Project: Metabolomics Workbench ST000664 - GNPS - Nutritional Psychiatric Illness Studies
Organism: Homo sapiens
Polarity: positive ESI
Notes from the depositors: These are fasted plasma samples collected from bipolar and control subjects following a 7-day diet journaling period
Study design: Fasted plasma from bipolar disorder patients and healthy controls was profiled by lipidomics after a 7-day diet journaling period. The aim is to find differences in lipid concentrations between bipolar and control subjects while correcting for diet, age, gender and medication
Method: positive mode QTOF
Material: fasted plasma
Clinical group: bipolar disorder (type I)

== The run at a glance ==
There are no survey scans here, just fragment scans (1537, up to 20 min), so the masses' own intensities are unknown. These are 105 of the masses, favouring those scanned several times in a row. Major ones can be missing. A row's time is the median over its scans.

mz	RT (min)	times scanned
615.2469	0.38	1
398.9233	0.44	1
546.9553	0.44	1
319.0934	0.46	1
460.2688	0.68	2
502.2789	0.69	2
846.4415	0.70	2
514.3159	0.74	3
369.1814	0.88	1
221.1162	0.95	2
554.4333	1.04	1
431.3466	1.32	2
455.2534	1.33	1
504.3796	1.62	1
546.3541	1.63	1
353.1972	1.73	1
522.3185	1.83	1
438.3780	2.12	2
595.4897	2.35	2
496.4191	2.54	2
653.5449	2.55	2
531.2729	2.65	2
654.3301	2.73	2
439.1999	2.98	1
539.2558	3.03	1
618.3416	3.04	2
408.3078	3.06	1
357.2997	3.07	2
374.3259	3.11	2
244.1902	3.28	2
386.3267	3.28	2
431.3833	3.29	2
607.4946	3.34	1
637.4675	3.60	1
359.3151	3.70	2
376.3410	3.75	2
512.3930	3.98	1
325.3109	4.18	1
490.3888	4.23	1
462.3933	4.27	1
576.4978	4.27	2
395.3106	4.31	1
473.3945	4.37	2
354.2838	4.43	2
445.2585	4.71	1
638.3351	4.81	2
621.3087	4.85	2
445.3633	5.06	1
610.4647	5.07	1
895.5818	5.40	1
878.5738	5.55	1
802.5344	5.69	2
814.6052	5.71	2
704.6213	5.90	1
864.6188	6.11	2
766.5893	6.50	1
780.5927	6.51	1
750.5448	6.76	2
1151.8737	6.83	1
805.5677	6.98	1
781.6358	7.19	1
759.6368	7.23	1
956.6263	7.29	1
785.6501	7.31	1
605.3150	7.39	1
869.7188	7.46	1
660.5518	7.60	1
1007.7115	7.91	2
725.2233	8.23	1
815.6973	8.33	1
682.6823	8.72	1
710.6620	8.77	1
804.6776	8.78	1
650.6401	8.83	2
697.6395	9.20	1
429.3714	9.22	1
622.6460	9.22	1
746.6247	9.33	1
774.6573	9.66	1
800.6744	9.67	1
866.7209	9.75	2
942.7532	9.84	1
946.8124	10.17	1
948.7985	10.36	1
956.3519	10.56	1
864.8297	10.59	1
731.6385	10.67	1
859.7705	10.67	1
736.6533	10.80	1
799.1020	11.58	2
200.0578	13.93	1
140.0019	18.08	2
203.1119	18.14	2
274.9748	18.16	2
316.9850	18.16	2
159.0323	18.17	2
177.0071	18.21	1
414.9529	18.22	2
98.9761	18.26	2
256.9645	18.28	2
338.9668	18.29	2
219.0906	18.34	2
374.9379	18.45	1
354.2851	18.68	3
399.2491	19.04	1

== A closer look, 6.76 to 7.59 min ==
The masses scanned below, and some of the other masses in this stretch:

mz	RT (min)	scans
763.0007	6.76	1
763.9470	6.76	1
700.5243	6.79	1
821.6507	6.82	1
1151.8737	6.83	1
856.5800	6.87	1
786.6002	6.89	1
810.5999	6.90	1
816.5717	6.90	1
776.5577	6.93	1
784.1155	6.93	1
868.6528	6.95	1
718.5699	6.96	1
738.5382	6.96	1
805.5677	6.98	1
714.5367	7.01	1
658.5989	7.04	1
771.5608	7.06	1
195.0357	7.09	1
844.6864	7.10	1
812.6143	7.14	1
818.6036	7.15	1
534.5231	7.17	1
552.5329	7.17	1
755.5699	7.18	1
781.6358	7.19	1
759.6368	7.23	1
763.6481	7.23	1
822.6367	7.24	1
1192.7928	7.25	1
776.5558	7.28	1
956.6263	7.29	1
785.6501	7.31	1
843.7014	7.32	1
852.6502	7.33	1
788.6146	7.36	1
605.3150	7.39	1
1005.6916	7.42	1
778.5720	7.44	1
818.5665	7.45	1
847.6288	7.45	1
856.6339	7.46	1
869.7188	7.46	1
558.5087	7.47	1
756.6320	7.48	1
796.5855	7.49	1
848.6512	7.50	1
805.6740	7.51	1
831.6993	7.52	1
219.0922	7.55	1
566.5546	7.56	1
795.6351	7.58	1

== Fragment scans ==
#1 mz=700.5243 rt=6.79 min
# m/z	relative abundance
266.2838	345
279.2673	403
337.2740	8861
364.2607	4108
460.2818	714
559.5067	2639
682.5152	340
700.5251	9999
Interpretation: Tentatively the lipid PE O-34:3 (C39H74NO7P, [M+H]+).
Assigned peaks:
- m/z 279.2673 C19H35O+
- m/z 337.2740 C21H37O3+
- m/z 364.2607 C18H39NO4P+
- m/z 460.2818 C23H43NO6P+
- m/z 559.5067 C37H67O3+
- m/z 700.5251 C39H75NO7P+ (precursor)

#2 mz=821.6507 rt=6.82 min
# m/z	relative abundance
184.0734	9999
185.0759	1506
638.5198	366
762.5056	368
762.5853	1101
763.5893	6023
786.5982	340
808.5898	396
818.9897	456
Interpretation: Probably SM 43:5;O2, C48H89N2O6P, as [M+H]+.
Assigned peaks:
- m/z 184.0734 C5H15NO4P+
- m/z 762.5853 C45H81NO6P+
- m/z 763.5893 C45H82NO6P+•

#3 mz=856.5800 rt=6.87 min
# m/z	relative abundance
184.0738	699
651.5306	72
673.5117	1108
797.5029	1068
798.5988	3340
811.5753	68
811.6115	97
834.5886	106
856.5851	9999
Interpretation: The ion is C48H84NNaO8P+.

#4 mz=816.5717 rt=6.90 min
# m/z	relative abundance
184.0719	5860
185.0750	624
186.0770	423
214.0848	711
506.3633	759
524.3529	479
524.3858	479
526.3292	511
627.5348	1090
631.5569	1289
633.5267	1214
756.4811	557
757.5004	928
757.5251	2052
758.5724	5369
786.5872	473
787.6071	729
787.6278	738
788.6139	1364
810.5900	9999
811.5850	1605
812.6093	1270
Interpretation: Ion formula probably C44H83NO10P+.

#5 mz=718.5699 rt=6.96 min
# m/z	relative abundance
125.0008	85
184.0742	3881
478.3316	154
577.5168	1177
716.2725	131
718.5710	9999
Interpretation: Lipid: PC O-32:1 (C40H80NO7P, [M+H]+).
Assigned peaks:
- m/z 184.0742 C5H15NO4P+
- m/z 577.5168 C37H69O4+
- m/z 718.5710 C40H81NO7P+ (precursor)

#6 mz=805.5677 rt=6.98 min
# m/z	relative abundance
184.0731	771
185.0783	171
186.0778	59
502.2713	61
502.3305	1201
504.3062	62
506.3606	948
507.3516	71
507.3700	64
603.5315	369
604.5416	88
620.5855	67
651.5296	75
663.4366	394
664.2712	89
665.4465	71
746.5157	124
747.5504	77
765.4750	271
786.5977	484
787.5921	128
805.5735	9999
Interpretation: Ion formula probably C42H82N2O10P+. Another ion of the same compound would help confirm this.
Assigned peaks:
- m/z 184.0731 C5H15NO4P+
- m/z 502.3305 C26H49NO6P+
- m/z 506.3606 C26H53NO6P+
- m/z 507.3700 C30H51O6+
- m/z 604.5416 C35H75NO4P+
- m/z 663.4366 C33H64N2O9P+
- m/z 746.5157 C40H75O10P+•
- m/z 805.5735 C42H82N2O10P+ (precursor)

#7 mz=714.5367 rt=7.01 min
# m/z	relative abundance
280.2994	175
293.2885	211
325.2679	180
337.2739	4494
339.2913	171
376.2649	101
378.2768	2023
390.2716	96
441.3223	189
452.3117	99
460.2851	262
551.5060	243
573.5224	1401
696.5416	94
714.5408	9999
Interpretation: Ion formula probably C40H77NO7P+.
Assigned peaks:
- m/z 337.2739 C21H37O3+
- m/z 378.2768 C19H41NO4P+
- m/z 460.2851 C23H43NO6P+
- m/z 551.5060 C35H67O4+
- m/z 573.5224 C38H69O3+
- m/z 714.5408 C40H77NO7P+ (precursor)

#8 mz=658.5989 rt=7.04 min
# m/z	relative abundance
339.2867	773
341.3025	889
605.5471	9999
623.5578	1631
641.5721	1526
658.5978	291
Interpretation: Ion formula probably C39H80NO6+. Another ion of the same compound would help confirm this.

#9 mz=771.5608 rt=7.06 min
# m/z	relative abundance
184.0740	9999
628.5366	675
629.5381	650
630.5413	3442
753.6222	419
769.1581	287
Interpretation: Ion formula probably C42H80N2O8P+.
Assigned peaks:
- m/z 184.0740 C5H15NO4P+

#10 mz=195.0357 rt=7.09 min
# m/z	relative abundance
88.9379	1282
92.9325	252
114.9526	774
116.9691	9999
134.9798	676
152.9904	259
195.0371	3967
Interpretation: Likely inorganic or metal-containing ion.

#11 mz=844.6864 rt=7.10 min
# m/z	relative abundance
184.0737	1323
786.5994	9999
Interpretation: Ion formula probably C47H95N3O7P+. Another ion of the same compound would help confirm this. Much of the strong signal is not assigned to this ion.

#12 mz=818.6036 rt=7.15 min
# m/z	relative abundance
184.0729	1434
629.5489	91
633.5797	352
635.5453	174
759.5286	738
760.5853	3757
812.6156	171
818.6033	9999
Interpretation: Ion formula probably C48H85NO7P+. This scan alone may not settle the call.

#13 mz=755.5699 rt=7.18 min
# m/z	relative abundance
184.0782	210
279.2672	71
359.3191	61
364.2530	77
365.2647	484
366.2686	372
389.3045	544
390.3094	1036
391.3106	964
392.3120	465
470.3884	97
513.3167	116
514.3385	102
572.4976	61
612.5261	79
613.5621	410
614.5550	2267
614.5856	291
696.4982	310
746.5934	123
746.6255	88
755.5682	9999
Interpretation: Neutral losses: C3H9N to 696.4982, C2H8NO4P to 614.5550.

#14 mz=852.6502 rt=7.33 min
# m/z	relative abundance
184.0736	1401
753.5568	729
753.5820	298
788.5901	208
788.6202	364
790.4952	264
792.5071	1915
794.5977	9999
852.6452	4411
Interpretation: Ion formula probably C49H91NO8P+. This scan alone may not settle the call. Much of the strong signal is not assigned to this ion.

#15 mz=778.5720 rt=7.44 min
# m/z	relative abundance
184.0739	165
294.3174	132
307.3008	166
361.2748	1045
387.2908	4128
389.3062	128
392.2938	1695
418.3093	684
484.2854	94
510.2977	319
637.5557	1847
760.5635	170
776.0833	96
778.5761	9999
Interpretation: Tentatively the lipid PE O-40:6 (C45H80NO7P, [M+H]+).
Assigned peaks:
- m/z 184.0739 C5H15NO4P+
- m/z 307.3008 C21H39O+
- m/z 361.2748 C23H37O3+
- m/z 387.2908 C25H39O3+
- m/z 510.2977 C27H45NO6P+
- m/z 760.5635 C45H79NO6P+
- m/z 778.5761 C45H81NO7P+ (precursor)

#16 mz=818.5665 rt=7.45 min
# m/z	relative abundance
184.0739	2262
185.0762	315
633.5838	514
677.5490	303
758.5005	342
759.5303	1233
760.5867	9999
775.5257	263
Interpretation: Ion formula probably C45H82NNaO8P+. Another ion of the same compound would help confirm this.

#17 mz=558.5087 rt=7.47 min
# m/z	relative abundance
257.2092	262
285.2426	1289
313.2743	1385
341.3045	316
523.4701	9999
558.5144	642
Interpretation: Ion formula probably C33H68NO5+.
Assigned peaks:
- m/z 285.2426 C17H33O3+
- m/z 313.2743 C19H37O3+
- m/z 523.4701 C33H63O4+
- m/z 558.5144 C33H68NO5+ (precursor)

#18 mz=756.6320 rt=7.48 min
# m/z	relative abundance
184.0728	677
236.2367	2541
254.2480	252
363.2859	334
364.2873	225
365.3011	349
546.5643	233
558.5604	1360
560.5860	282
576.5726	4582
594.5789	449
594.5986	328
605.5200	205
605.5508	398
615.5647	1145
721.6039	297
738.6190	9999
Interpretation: The ion is C44H86NO8+.

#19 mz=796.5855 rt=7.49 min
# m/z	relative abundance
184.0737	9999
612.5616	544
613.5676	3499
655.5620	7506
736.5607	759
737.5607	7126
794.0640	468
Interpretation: Ion formula probably C45H83NO8P+.
Assigned peaks:
- m/z 184.0737 C5H15NO4P+
- m/z 613.5676 C38H78O3P+

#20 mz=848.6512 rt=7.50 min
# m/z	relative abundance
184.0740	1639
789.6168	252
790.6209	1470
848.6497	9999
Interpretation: Probably PC O-42:6, C50H90NO7P, as [M+H]+. Another ion of the same compound would help confirm this.
Assigned peaks:
- m/z 184.0740 C5H15NO4P+
- m/z 789.6168 C48H86O6P+
- m/z 790.6209 C48H87O6P+•
- m/z 848.6497 C50H91NO7P+ (precursor)

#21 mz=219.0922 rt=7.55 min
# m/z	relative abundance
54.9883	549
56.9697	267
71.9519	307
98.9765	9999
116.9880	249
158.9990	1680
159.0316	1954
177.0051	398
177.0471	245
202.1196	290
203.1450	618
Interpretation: Likely metal adduct ion.

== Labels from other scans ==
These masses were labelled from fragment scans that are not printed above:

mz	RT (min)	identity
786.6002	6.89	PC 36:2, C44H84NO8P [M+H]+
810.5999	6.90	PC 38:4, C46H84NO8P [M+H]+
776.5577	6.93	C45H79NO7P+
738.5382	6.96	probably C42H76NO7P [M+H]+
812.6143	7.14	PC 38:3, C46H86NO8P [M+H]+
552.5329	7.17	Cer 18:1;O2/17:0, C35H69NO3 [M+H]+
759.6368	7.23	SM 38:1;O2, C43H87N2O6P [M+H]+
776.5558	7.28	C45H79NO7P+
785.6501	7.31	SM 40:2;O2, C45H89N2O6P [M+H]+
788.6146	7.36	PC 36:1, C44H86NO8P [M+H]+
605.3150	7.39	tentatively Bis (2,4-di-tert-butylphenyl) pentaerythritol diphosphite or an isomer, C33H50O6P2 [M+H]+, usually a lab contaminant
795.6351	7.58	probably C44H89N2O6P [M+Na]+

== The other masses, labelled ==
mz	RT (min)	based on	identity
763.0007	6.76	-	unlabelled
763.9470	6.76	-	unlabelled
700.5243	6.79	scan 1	tentatively PE O-34:3, C39H74NO7P [M+H]+
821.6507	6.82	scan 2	likely SM 43:5;O2, C48H89N2O6P [M+H]+
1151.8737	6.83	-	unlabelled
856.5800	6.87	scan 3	probably C48H84NNaO8P+
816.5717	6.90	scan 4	tentatively C44H83NO10P+
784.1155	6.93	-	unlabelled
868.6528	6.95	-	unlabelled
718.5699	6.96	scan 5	PC O-32:1, C40H80NO7P [M+H]+
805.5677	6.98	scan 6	tentatively C42H82N2O10P+
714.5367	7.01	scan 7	tentatively C40H77NO7P+
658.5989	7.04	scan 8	tentatively C39H80NO6+
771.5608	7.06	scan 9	tentatively C42H80N2O8P+
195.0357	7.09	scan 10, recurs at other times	probably an inorganic or metal-containing ion (perhaps background, or a peak's tail)
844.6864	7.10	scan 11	tentatively C47H95N3O7P+ (the spectrum may be mixed)
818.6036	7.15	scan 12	tentatively C48H85NO7P+
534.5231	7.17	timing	probably [M+H-H2O]+ of the molecule that gives 552.5329 (Cer 18:1;O2/17:0)
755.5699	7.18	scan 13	unlabelled
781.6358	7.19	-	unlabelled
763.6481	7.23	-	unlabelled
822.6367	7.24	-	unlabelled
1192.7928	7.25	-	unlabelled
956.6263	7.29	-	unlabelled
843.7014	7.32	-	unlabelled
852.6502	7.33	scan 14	tentatively C49H91NO8P+ (the spectrum may be mixed)
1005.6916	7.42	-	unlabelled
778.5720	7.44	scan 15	tentatively PE O-40:6, C45H80NO7P [M+H]+
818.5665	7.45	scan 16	tentatively C45H82NNaO8P+
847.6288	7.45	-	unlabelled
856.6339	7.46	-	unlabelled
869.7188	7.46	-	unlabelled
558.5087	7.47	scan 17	tentatively C33H68NO5+
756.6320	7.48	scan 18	probably C44H86NO8+
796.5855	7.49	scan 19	tentatively C45H83NO8P+
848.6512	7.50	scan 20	likely PC O-42:6, C50H90NO7P [M+H]+
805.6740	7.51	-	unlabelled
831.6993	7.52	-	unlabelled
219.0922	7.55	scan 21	probably a metal adduct ion
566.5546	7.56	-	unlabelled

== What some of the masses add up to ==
- At 7.17 min, 2 masses probably come from one molecule, Cer 18:1;O2/17:0 (C35H69NO3): 552.5329 [M+H]+ and 534.5231 [M+H-H2O]+.